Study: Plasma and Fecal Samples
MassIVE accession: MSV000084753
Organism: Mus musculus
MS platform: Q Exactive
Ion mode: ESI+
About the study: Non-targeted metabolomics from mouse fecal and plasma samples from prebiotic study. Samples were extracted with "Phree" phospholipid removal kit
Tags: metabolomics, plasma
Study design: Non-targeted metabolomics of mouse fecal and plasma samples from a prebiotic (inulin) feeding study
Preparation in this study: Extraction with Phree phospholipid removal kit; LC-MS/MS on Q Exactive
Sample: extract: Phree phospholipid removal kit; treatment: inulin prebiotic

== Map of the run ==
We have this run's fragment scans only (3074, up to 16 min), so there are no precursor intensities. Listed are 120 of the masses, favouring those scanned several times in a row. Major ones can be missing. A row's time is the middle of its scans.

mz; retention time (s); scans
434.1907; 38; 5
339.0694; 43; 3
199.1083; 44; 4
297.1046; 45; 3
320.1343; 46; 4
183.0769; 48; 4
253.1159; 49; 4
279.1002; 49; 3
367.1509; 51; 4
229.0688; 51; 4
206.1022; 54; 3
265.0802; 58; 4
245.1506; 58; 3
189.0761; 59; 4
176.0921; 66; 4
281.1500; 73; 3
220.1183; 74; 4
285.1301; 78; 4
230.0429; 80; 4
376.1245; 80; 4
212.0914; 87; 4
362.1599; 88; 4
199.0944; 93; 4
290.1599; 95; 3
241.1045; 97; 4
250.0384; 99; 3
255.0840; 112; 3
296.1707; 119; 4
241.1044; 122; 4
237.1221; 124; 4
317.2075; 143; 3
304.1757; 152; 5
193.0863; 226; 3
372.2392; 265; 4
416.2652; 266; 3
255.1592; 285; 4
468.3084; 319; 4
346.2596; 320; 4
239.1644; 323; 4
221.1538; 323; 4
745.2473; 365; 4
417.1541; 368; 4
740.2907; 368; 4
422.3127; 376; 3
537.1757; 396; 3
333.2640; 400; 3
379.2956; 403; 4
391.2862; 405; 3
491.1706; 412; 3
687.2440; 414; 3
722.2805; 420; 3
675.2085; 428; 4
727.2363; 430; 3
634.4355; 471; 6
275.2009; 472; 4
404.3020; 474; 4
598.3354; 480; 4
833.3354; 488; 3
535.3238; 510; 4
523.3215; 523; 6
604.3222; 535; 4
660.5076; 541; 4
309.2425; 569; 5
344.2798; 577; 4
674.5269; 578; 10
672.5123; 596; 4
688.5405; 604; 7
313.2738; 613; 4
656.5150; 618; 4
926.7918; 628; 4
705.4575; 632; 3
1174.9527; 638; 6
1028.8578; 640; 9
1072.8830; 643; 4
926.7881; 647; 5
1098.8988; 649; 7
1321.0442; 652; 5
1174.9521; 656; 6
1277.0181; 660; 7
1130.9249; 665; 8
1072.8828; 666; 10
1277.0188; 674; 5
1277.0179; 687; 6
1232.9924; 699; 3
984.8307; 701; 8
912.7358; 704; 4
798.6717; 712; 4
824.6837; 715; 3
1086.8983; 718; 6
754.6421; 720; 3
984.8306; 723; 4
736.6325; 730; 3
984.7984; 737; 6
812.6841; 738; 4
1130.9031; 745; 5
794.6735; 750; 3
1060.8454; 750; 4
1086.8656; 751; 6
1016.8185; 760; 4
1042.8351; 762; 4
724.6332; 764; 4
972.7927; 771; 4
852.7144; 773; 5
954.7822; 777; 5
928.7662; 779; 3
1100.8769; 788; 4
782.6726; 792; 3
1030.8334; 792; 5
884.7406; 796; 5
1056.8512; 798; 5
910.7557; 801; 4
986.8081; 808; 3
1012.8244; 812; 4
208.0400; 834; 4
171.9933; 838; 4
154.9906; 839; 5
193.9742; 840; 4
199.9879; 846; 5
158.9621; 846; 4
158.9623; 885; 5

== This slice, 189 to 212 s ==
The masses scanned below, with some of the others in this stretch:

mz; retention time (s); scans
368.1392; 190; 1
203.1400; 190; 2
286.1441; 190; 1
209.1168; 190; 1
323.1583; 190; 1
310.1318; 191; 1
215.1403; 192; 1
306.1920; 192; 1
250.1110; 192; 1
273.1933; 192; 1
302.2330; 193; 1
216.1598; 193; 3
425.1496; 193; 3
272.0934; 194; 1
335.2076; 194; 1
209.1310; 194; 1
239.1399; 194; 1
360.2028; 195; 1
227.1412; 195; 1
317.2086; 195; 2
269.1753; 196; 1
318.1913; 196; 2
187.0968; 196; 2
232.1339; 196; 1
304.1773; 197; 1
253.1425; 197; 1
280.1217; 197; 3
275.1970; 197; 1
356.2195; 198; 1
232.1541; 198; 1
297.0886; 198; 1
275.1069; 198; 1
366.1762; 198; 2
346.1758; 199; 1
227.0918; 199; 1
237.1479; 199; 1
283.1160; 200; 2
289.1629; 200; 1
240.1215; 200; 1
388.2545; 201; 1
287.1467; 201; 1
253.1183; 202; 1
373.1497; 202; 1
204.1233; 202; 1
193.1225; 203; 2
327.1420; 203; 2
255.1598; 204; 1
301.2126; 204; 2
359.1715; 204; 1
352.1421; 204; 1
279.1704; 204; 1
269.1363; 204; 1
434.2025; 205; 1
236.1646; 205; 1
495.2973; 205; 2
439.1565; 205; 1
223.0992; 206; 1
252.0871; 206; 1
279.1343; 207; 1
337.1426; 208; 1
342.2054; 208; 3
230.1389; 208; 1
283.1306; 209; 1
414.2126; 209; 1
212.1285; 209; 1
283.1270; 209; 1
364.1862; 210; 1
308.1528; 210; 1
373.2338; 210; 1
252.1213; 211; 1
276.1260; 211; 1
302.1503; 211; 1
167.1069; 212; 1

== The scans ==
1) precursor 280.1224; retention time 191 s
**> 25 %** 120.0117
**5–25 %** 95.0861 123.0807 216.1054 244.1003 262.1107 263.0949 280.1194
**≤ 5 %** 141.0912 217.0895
C11H22NO5S+; most likely C11H21NO5S as [M+H]+. No structure assigned. Likely class: Carboxylic acids and derivatives.
Ranked candidates for C11H21NO5S [M+H]+:
  CCCCCC(O)C(SCC(N)C(=O)O)C(=O)O (in silico) (15%)
  not listed (85%)
Peak formulas, by exact mass:
  95.0861: C7H11+
  120.0117: C3H6NO2S+
  123.0807: C8H11O+
  141.0912: C8H13O2+
  216.1054: C10H18NO2S+ (CH2O2 + H2O lost)
  217.0895: C10H17O3S+ (CH5NO2 lost)
  244.1003: C11H18NO3S+ (2 H2O lost)
  262.1107: C11H20NO4S+ (H2O lost)
  263.0949: C11H19O5S+ (NH3 lost)
  280.1194: C11H22NO5S+ (precursor)

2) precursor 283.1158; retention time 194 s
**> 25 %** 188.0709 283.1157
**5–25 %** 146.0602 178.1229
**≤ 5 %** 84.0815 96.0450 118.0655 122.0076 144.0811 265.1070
Low-mass fragments fit 144.0811 C10H10N+, 118.0655 C8H8N+, 96.0450 C5H6NO+, 84.0815 C5H10N+. No confident formula. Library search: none.

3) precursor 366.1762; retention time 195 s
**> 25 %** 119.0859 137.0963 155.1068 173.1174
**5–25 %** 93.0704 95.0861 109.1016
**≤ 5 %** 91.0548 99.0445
Ion formula C15H28NO9+; adduct and structure open.
Peak formulas, by exact mass:
  93.0704: C7H9+
  95.0861: C7H11+
  109.1016: C8H13+
  119.0859: C9H11+
  137.0963: C9H13O+
  155.1068: C9H15O2+
  173.1174: C9H17O3+

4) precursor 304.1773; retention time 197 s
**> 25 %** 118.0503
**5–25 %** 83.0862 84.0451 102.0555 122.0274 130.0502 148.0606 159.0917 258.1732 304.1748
C14H26NO6+; most likely C14H25NO6 as [M+H]+. No structure assigned.
Peak formulas, by exact mass:
  83.0862: C6H11+
  84.0451: C4H6NO+
  102.0555: C4H8NO2+
  118.0503: C4H8NO3+
  130.0502: C5H8NO3+
  148.0606: C5H10NO4+
  304.1748: C14H26NO6+ (precursor)

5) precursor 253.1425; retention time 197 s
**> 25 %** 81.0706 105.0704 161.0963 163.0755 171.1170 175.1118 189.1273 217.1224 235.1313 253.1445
Ion formula C14H21O4+; adduct and structure open.
Peak formulas, by exact mass:
  81.0706: C6H9+
  105.0704: C8H9+
  161.0963: C11H13O+ (C3H8O3 lost)
  163.0755: C10H11O2+ (C4H10O2 lost)
  171.1170: C13H15+
  175.1118: C12H15O+ (C2H6O3 lost)
  189.1273: C13H17O+ (CH2O2 + H2O lost)
  217.1224: C14H17O2+ (2 H2O lost)
  253.1445: C14H21O4+ (precursor)

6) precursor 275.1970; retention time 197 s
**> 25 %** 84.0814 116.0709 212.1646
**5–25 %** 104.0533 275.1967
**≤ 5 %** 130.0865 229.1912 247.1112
C13H27N2O4+; most likely C13H26N2O4 as [M+H]+. No structure assigned. Likely class: Carboxylic acids and derivatives.
Peak formulas, by exact mass:
  84.0814: C5H10N+
  116.0709: C5H10NO2+
  212.1646: C12H22NO2+ (CH5NO2 lost)
  275.1967: C13H27N2O4+ (precursor)

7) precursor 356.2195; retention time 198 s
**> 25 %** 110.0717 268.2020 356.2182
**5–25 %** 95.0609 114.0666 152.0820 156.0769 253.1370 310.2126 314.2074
Tentatively N(alpha)-acetyl-N(tele)-(1,4-dihydroxynonan-3-yl)-histidine, CCCCCC(O)C(CCO)n1cnc(CC(NC(C)=O)C(=O)O)c1 (C17H29N3O5, [M+H]+). Likely class: Carboxylic acids and derivatives.
Ranked candidates for C17H29N3O5 [M+H]+:
  N(alpha)-acetyl-N(tele)-(1,4-dihydroxynonan-3-yl)-histidine, CCCCCC(O)C(CCO)n1cnc(CC(NC(C)=O)C(=O)O)c1 (53%)
  not listed (47%)
Peak formulas, by exact mass:
  95.0609: C5H7N2+
  110.0717: C5H8N3+
  114.0666: C4H8N3O+
  152.0820: C7H10N3O+
  156.0769: C6H10N3O2+
  268.2020: C14H26N3O2+ (C3H4O3 lost)
  310.2126: C16H28N3O3+ (CH2O2 lost)
  314.2074: C15H28N3O4+ (C2H2O lost)
  356.2182: C17H30N3O5+ (precursor)

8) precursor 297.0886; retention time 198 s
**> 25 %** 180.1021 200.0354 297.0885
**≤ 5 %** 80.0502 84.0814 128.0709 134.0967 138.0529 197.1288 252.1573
C11H18N2NaO4S+; most likely C11H18N2O4S as [M+Na]+. No structure assigned. Likely class: Carboxylic acids and derivatives. This ion alone may not settle the call.
Peak formulas, by exact mass:
  80.0502: C5H6N+
  84.0814: C5H10N+
  128.0709: C6H10NO2+
  134.0967: C9H12N+
  138.0529: C5H9NNaO2+
  180.1021: C10H14NO2+
  197.1288: C10H17N2O2+ (CHNaO2S lost)
  200.0354: C6H11NNaO3S+ (C5H7NO lost)
  297.0885: C11H18N2NaO4S+ (precursor)

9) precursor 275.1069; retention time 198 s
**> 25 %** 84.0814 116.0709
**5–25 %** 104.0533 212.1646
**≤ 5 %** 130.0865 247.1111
Elutes with scan 8, and together they fit one molecule, C11H18N2O4S, as [M+Na]+ there and [M+H]+ here. That would make the ion C11H19N2O4S+.
Ranked candidates for C11H18N2O4S [M+H]+:
  CSCCC(NC=O)C(=O)N1CCCC1C(=O)O (in silico) (23%)
  not listed (77%)
Peak formulas, by exact mass:
  84.0814: C5H10N+
  104.0533: C4H10NS+
  116.0709: C5H10NO2+

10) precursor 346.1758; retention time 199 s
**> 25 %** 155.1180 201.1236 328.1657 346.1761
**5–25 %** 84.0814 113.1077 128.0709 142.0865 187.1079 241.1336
C18H24N3O4+; most likely C18H23N3O4 as [M+H]+. No structure assigned. Likely class: Carboxylic acids and derivatives.
Peak formulas, by exact mass:
  84.0814: C5H10N+
  113.1077: C6H13N2+
  128.0709: C6H10NO2+
  142.0865: C7H12NO2+
  155.1180: C8H15N2O+
  187.1079: C8H15N2O3+
  201.1236: C9H17N2O3+
  241.1336: C15H17N2O+
  328.1657: C18H22N3O3+ (H2O lost)
  346.1761: C18H24N3O4+ (precursor)

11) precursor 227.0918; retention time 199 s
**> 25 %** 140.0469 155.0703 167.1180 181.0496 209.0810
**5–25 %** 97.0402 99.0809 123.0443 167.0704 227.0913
C11H15O5+; most likely C11H14O5 as [M+H]+. No structure assigned. Likely class: Organooxygen compounds.
Ranked candidates for C11H14O5 [M+H]+:
  COc1cc(C(=O)CCO)cc(OC)c1O (40%)
  not listed (60%)
Peak formulas, by exact mass:
  99.0809: C6H11O+
  123.0443: C7H7O2+
  140.0469: C7H8O3+•
  155.0703: C8H11O3+ (C3H4O2 lost)
  167.0704: C9H11O3+ (C2H4O2 lost)
  181.0496: C9H9O4+ (C2H6O lost)
  209.0810: C11H13O4+ (H2O lost)
  227.0913: C11H15O5+ (precursor)

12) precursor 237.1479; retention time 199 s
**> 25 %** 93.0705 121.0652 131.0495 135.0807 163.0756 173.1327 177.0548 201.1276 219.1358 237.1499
Ion formula C14H21O3+; adduct and structure open.
Peak formulas, by exact mass:
  93.0705: C7H9+
  121.0652: C8H9O+
  135.0807: C9H11O+
  163.0756: C10H11O2+ (C4H10O lost)
  173.1327: C13H17+ (CH2O2 + H2O lost)
  201.1276: C14H17O+ (2 H2O lost)
  237.1499: C14H21O3+ (precursor)

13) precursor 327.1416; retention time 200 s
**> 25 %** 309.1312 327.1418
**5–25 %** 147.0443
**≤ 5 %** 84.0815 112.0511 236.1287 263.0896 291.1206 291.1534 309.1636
Precursor loses H2O to 309.1312. Low-mass fragments fit 84.0815 C5H10N+. No confident formula. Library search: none.

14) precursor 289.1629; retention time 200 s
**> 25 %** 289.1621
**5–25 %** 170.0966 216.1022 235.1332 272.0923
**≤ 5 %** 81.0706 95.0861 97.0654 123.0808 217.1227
Low-mass fragments fit 123.0808 C8H11O+, 97.0654 C6H9O+, 95.0861 C7H11+, 81.0706 C6H9+. No confident formula. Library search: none.

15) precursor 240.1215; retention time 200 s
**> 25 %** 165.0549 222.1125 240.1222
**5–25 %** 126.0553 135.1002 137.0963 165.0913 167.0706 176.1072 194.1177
Precursor loses H2O to 222.1125. Low-mass fragments fit 137.0963 C9H13O+, 126.0553 C6H8NO2+. No confident formula. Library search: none.

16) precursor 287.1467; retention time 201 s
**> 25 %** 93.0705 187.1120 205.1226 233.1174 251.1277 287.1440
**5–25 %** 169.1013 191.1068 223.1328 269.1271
Low-mass fragments fit 169.1013 C13H13+, 93.0705 C7H9+. No confident formula. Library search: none.

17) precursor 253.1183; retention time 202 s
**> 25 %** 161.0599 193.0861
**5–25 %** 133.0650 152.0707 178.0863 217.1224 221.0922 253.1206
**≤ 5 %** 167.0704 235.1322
C12H17N2O4+; most likely C12H16N2O4 as [M+H]+. No structure assigned.
Peak formulas, by exact mass:
  133.0650: C9H9O+
  152.0707: C8H10NO2+
  161.0599: C10H9O2+ (C2H8N2O2 lost)
  167.0704: C9H11O3+ (C3H6N2O lost)
  178.0863: C10H12NO2+ (C2H5NO2 lost)
  193.0861: C11H13O3+ (CH4N2O lost)
  221.0922: C11H13N2O3+ (CH4O lost)
  253.1206: C12H17N2O4+ (precursor)

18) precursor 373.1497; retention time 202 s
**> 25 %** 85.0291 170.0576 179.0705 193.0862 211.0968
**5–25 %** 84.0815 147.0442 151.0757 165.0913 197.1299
Precursor loses C6H10O5 to 211.0968, C6H12O6 to 193.0862. Low-mass fragments fit 85.0291 C4H5O2+, 84.0815 C5H10N+. Often a marker: 84.0815 (lysine or pipecolate immonium); isomers are possible. No confident formula. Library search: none.

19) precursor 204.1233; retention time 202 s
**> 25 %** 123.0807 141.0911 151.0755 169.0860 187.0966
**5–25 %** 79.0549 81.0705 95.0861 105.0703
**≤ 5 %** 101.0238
Ion formula C9H18NO4+; adduct and structure open.
Peak formulas, by exact mass:
  79.0549: C6H7+
  81.0705: C6H9+
  95.0861: C7H11+
  105.0703: C8H9+
  123.0807: C8H11O+
  141.0911: C8H13O2+ (CH5NO2 lost)
  151.0755: C9H11O2+ (2 H2O + NH3 lost)
  169.0860: C9H13O3+ (H2O + NH3 lost)
  187.0966: C9H15O4+ (NH3 lost)

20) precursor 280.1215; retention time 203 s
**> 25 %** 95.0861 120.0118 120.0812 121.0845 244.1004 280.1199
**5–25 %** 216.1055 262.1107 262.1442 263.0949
C11H22NO5S+; most likely C11H21NO5S as [M+H]+. No structure assigned. Likely class: Carboxylic acids and derivatives.
Ranked candidates for C11H21NO5S [M+H]+:
  CCCCCC(O)C(SCC(N)C(=O)O)C(=O)O (in silico) (15%)
  not listed (85%)
Peak formulas, by exact mass:
  95.0861: C7H11+
  120.0118: C3H6NO2S+
  120.0812: C8H10N+
  216.1055: C10H18NO2S+ (CH2O2 + H2O lost)
  244.1004: C11H18NO3S+ (2 H2O lost)
  262.1107: C11H20NO4S+ (H2O lost)
  263.0949: C11H19O5S+ (NH3 lost)
  280.1199: C11H22NO5S+ (precursor)

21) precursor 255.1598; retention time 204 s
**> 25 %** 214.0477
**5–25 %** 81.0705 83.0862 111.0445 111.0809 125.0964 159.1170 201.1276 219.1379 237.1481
Best ion formula, uncertain: C14H23O4+. Some main peaks are unassigned, so the spectrum may be mixed.

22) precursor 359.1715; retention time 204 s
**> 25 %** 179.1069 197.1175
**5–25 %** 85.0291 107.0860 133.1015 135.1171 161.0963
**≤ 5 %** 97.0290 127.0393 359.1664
Tentatively CC1(C)CC(OC2OC(CO)C(O)C(O)C2O)CC2(C)OC(=O)C=C12 or a related isomer (C17H26O8, [M+H]+). Likely class: Organooxygen compounds.
Peak formulas, by exact mass:
  85.0291: C4H5O2+
  97.0290: C5H5O2+
  107.0860: C8H11+
  127.0393: C6H7O3+
  133.1015: C10H13+
  135.1171: C10H15+
  161.0963: C11H13O+
  179.1069: C11H15O2+
  197.1175: C11H17O3+

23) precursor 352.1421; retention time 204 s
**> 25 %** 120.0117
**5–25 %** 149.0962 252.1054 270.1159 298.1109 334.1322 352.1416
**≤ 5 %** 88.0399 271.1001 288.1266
C14H26NO7S+; most likely C14H25NO7S as [M+H]+. No structure assigned.
Peak formulas, by exact mass:
  88.0399: C3H6NO2+
  120.0117: C3H6NO2S+
  149.0962: C10H13O+
  252.1054: C13H18NO2S+
  270.1159: C13H20NO3S+
  271.1001: C13H19O4S+
  288.1266: C13H22NO4S+ (CH2O2 + H2O lost)
  298.1109: C14H20NO4S+ (3 H2O lost)
  334.1322: C14H24NO6S+ (H2O lost)
  352.1416: C14H26NO7S+ (precursor)

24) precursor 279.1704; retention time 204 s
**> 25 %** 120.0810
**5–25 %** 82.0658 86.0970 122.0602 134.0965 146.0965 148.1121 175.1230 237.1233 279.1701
Tentatively Phenylalanylisoleucine, CCC(C)C(NC(=O)C(N)Cc1ccccc1)C(=O)O or a related isomer (C15H22N2O3, [M+H]+). Likely class: Carboxylic acids and derivatives.
Peak formulas, by exact mass:
  82.0658: C5H8N+
  86.0970: C5H12N+
  120.0810: C8H10N+
  122.0602: C7H8NO+
  134.0965: C9H12N+
  146.0965: C10H12N+
  148.1121: C10H14N+
  175.1230: C11H15N2+
  237.1233: C12H17N2O3+ (C3H6 lost)
  279.1701: C15H23N2O3+ (precursor)

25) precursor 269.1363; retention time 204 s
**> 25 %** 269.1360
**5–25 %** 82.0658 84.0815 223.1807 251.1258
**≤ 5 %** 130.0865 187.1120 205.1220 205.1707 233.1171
Precursor loses H2O to 251.1258. Low-mass fragments fit 130.0865 C6H12NO2+, 84.0815 C5H10N+, 82.0658 C5H8N+. Often a marker: 84.0815 (lysine or pipecolate immonium); isomers are possible. No confident formula. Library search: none.

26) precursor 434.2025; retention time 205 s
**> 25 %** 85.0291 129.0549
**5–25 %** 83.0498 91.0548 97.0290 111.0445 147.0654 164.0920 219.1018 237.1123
C19H32NO10+; most likely C19H28O10 as [M+NH4]+. No structure assigned. Likely class: Organooxygen compounds.
Ranked candidates for C19H28O10 [M+NH4]+:
  hydrangeifolin I, CC1OC(OCC2OC(OCc3ccccc3)C(O)C(O)C2O)C(O)C(O)C1O (15%)
  CC1OC(OC2C(OCc3ccccc3)OC(CO)C(O)C2O)C(O)C(O)C1O (12%)
  not listed (73%)
Peak formulas, by exact mass:
  83.0498: C5H7O+
  85.0291: C4H5O2+
  91.0548: C7H7+
  97.0290: C5H5O2+
  111.0445: C6H7O2+
  129.0549: C6H9O3+
  147.0654: C6H11O4+
  164.0920: C6H14NO4+
  219.1018: C13H15O3+
  237.1123: C13H17O4+

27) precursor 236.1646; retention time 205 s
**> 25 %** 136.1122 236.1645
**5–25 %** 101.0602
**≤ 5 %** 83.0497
Ion formula C14H22NO2+; adduct and structure open.
Peak formulas, by exact mass:
  83.0497: C5H7O+
  101.0602: C5H9O2+
  136.1122: C9H14N+
  236.1645: C14H22NO2+ (precursor)

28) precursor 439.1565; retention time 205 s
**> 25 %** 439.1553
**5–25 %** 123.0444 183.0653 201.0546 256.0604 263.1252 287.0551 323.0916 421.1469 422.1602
Comes out with scan 26, and the two masses fit one molecule, C19H28O10, as [M+NH4]+ there and [M+Na]+ here. From this scan alone: Precursor loses H2O to 421.1469, C6H8O6 to 263.1252. Low-mass fragments fit 123.0444 C7H7O2+. No confident formula. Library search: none.

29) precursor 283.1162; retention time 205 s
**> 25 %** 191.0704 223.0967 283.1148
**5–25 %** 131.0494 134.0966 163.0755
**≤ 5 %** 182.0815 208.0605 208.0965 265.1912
Low-mass fragments fit 134.0966 C9H12N+. No confident formula. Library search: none.

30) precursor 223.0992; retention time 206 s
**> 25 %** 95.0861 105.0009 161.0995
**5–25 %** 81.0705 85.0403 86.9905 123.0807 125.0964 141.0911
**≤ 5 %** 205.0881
Ranked ion formulas (unconfirmed): C9H19O4S+, score 0.75. The first would be C9H18O4S as [M+H]+. Assuming C9H19O4S+: fragment formulas: 161.0995 C8H17OS+, 141.0911 C8H13O2+, 125.0964 C8H13O+, 123.0807 C8H11O+, 105.0009 C3H5O2S+, 95.0861 C7H11+, 86.9905 C3H3OS+, 81.0705 C6H9+. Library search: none.

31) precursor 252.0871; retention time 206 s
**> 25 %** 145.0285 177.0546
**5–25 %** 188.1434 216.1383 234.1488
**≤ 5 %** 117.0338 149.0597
Ion formula C12H14NO5+; adduct and structure open.
Peak formulas, by exact mass:
  117.0338: C8H5O+
  145.0285: C9H5O2+
  177.0546: C10H9O3+ (C2H5NO2 lost)

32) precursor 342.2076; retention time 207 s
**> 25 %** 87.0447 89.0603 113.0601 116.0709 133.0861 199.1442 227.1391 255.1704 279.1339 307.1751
Low-mass fragments fit 116.0709 C5H10NO2+, 113.0601 C6H9O2+, 89.0603 C4H9O2+, 87.0447 C4H7O2+. Often a marker: 89.0603 (polyethylene glycol unit); isomers are possible. No confident formula. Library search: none.

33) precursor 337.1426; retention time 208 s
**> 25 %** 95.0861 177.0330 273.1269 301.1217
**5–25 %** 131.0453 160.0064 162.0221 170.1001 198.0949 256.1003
C13H25N2O6S+; most likely C13H24N2O6S as [M+H]+. No structure assigned. Likely class: Carboxylic acids and derivatives.
Ranked candidates for C13H24N2O6S [M+H]+:
  CCCCCC(O)C(SCC(N)C(=O)NCC(=O)O)C(=O)O (in silico) (13%)
  not listed (87%)
Peak formulas, by exact mass:
  95.0861: C7H11+
  131.0453: C4H7N2O3+
  160.0064: C5H6NO3S+
  162.0221: C5H8NO3S+
  170.1001: C9H16NS+
  198.0949: C10H16NOS+
  256.1003: C12H18NO3S+
  273.1269: C12H21N2O3S+ (CH2O2 + H2O lost)
  301.1217: C13H21N2O4S+ (2 H2O lost)

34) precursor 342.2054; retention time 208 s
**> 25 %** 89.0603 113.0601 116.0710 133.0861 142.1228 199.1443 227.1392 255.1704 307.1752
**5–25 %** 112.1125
Low-mass fragments fit 133.0861 C6H13O3+, 116.0710 C5H10NO2+, 113.0601 C6H9O2+, 112.1125 C7H14N+, 89.0603 C4H9O2+. Often a marker: 133.0861 (polyethylene glycol unit), 89.0603 (polyethylene glycol unit); isomers are possible. No confident formula. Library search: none.

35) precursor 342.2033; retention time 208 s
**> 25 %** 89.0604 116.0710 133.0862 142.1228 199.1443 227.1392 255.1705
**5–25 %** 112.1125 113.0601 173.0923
C16H28N3O5+; most likely C16H27N3O5 as [M+H]+. No structure assigned.
Peak formulas, by exact mass:
  89.0604: C4H9O2+
  112.1125: C7H14N+
  113.0601: C6H9O2+
  116.0710: C5H10NO2+
  133.0862: C6H13O3+
  142.1228: C8H16NO+
  173.0923: C7H13N2O3+
  199.1443: C10H19N2O2+
  227.1392: C11H19N2O3+
  255.1705: C13H23N2O3+ (C3H5NO2 lost)

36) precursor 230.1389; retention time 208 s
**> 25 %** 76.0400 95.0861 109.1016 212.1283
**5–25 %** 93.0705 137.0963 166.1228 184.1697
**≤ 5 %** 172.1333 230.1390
C11H20NO4+; most likely C11H19NO4 as [M+H]+. No structure assigned. Likely class: Carboxylic acids and derivatives.
Peak formulas, by exact mass:
  76.0400: C2H6NO2+
  93.0705: C7H9+
  95.0861: C7H11+
  109.1016: C8H13+
  137.0963: C9H13O+ (C2H7NO3 lost)
  166.1228: C10H16NO+ (CH2O2 + H2O lost)
  172.1333: C9H18NO2+ (C2H2O2 lost)
  212.1283: C11H18NO3+ (H2O lost)
  230.1390: C11H20NO4+ (precursor)

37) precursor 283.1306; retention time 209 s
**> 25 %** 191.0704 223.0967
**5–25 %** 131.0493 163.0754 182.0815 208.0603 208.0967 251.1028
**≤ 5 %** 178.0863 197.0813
Reads as calcium adduct ion (CaC9H25NO6+).

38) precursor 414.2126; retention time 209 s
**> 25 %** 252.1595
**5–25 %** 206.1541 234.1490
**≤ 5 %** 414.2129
Best ion formula, uncertain: C20H32NO8+.
Peak formulas, by exact mass:
  206.1541: C13H20NO+
  234.1490: C14H20NO2+
  252.1595: C14H22NO3+
  414.2129: C20H32NO8+ (precursor)

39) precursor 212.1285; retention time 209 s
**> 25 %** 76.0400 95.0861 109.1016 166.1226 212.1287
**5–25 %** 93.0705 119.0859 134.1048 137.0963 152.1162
Appears at about the same time as scan 36, and the two masses fit one molecule, C11H19NO4, as [M+H]+ there and [M+H-H2O]+ here. That would make the ion C11H18NO3+.
Peak formulas, by exact mass:
  76.0400: C2H6NO2+
  93.0705: C7H9+
  95.0861: C7H11+
  109.1016: C8H13+
  119.0859: C9H11+ (C2H7NO3 lost)
  137.0963: C9H13O+ (C2H5NO2 lost)
  166.1226: C10H16NO+ (CH2O2 lost)
  212.1287: C11H18NO3+ (precursor)

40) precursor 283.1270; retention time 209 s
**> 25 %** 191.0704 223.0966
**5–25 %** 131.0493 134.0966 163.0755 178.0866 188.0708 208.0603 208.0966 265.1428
Best ion formula, uncertain: C11H20N2NaO5+. This ion alone may not settle the call.

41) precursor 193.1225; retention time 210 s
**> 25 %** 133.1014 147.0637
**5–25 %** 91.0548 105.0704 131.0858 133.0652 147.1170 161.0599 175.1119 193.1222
Likely Jasmonic acid, CCC=CCC1C(=O)CCC1CC(=O)O (C12H18O3, [M+H-H2O]+).
Ranked candidates for C12H18O3 [M+H-H2O]+:
  Jasmonic acid, CCC=CCC1C(=O)CCC1CC(=O)O (73%)
  not listed (27%)
Peak formulas, by exact mass:
  91.0548: C7H7+
  105.0704: C8H9+ (C4H8O2 lost)
  131.0858: C10H11+ (C2H6O2 lost)
  133.0652: C9H9O+ (C3H8O lost)
  133.1014: C10H13+ (C2H4O2 lost)
  147.1170: C11H15+ (CH2O2 lost)
  175.1119: C12H15O+ (H2O lost)
  193.1222: C12H17O2+ (precursor)

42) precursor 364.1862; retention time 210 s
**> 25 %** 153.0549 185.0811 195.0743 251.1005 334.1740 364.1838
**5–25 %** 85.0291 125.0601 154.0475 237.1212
Comes out with scan 35, and the two masses fit one molecule, C16H27N3O5, as [M+H]+ there and [M+Na]+ here. From this scan alone: Low-mass fragments fit 125.0601 C7H9O2+, 85.0291 C4H5O2+. No confident formula. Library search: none.

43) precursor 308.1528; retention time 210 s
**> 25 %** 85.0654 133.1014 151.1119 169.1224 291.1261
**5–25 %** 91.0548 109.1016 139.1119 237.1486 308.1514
C13H26NO5S+; most likely C13H25NO5S as [M+H]+. No structure assigned. Likely class: Carboxylic acids and derivatives.
Peak formulas, by exact mass:
  85.0654: C5H9O+
  91.0548: C7H7+
  109.1016: C8H13+
  133.1014: C10H13+
  139.1119: C9H15O+
  151.1119: C10H15O+
  169.1224: C10H17O2+
  291.1261: C13H23O5S+ (NH3 lost)
  308.1514: C13H26NO5S+ (precursor)

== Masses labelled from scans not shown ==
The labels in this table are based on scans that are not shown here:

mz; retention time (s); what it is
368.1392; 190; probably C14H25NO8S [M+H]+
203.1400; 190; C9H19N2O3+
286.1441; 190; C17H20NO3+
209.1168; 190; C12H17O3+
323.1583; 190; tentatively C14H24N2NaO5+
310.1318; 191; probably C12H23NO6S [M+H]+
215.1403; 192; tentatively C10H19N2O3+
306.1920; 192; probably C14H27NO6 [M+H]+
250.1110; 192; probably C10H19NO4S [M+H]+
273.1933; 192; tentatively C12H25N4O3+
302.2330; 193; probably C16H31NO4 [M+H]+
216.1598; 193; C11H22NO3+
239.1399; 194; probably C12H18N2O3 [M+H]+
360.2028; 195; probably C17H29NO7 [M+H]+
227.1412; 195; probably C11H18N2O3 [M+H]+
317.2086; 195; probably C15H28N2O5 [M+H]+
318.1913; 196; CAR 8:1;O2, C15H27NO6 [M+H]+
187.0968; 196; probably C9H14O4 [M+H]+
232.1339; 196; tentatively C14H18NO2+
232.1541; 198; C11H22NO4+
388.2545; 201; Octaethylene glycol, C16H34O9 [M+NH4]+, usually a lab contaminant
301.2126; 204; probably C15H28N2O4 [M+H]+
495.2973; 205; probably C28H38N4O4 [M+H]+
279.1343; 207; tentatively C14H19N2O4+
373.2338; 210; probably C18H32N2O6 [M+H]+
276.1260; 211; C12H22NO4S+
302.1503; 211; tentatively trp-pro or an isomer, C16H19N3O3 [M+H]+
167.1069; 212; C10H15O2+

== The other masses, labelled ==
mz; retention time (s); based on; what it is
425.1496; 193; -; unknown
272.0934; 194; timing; probably [M+Na]+ of the molecule that gives 250.1110 (C10H19NO4S)
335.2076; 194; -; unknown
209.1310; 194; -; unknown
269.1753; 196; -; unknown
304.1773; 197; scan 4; probably C14H25NO6 [M+H]+
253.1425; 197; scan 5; C14H21O4+
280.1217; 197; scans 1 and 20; probably C11H21NO5S [M+H]+
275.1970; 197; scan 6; probably C13H26N2O4 [M+H]+
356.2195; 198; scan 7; tentatively N(alpha)-acetyl-N(tele)-(1,4-dihydroxynonan-3-yl)-histidine, C17H29N3O5 [M+H]+
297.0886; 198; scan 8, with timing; probably [M+Na]+ of the molecule that gives 275.1069 (C11H18N2O4S)
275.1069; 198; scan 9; probably C11H18N2O4S [M+H]+
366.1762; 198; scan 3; C15H28NO9+
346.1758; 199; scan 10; probably C18H23N3O4 [M+H]+
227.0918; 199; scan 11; probably C11H14O5 [M+H]+
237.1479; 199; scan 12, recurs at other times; C14H21O3+ (perhaps background, or a peak's tail)
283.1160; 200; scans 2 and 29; unknown
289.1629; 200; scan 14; unknown
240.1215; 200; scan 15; unknown
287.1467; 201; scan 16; unknown
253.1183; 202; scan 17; probably C12H16N2O4 [M+H]+
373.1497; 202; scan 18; unknown
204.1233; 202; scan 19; C9H18NO4+
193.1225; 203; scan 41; likely Jasmonic acid, C12H18O3 [M+H-H2O]+
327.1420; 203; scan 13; unknown
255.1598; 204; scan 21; tentatively C14H23O4+ (the spectrum may be mixed)
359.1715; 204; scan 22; tentatively CC1(C)CC(OC2OC(CO)C(O)C(O)C2O)CC2(C)OC(=O)C=C12 or an isomer, C17H26O8 [M+H]+
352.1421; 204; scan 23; probably C14H25NO7S [M+H]+
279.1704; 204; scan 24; tentatively Phenylalanylisoleucine or an isomer, C15H22N2O3 [M+H]+
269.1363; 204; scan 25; unknown
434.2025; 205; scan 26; probably C19H28O10 [M+NH4]+
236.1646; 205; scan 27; C14H22NO2+
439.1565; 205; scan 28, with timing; probably [M+Na]+ of the molecule that gives 434.2025 (C19H28O10)
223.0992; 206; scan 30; unknown
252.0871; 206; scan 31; C12H14NO5+
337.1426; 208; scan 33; probably C13H24N2O6S [M+H]+
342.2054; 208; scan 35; probably C16H27N3O5 [M+H]+
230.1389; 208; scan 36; probably C11H19NO4 [M+H]+
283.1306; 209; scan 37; probably a calcium adduct ion
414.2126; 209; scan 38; tentatively C20H32NO8+
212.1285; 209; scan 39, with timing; probably [M+H-H2O]+ of the molecule that gives 230.1389 (C11H19NO4)
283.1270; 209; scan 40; tentatively C11H20N2NaO5+
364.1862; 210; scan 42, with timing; probably [M+Na]+ of the molecule that gives 342.2054 (C16H27N3O5)
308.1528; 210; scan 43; probably C13H25NO5S [M+H]+
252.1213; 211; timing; probably [M+Na]+ of the molecule that gives 230.1389 (C11H19NO4)

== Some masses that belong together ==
- At 192 s, 2 masses probably come from one molecule, C10H19NO4S: 250.1110 [M+H]+ and 272.0934 [M+Na]+.
- At 198 s, 2 masses probably come from one molecule, C11H18N2O4S: 275.1069 [M+H]+ and 297.0886 [M+Na]+.
- At 205 s, 2 masses probably come from one molecule, C19H28O10: 434.2025 [M+NH4]+ and 439.1565 [M+Na]+.
- At 208 s, 2 masses probably come from one molecule, C16H27N3O5: 342.2054 [M+H]+ and 364.1862 [M+Na]+.
- At 208 s, 3 masses probably come from one molecule, C11H19NO4: 230.1389 [M+H]+, 252.1213 [M+Na]+ and 212.1285 [M+H-H2O]+.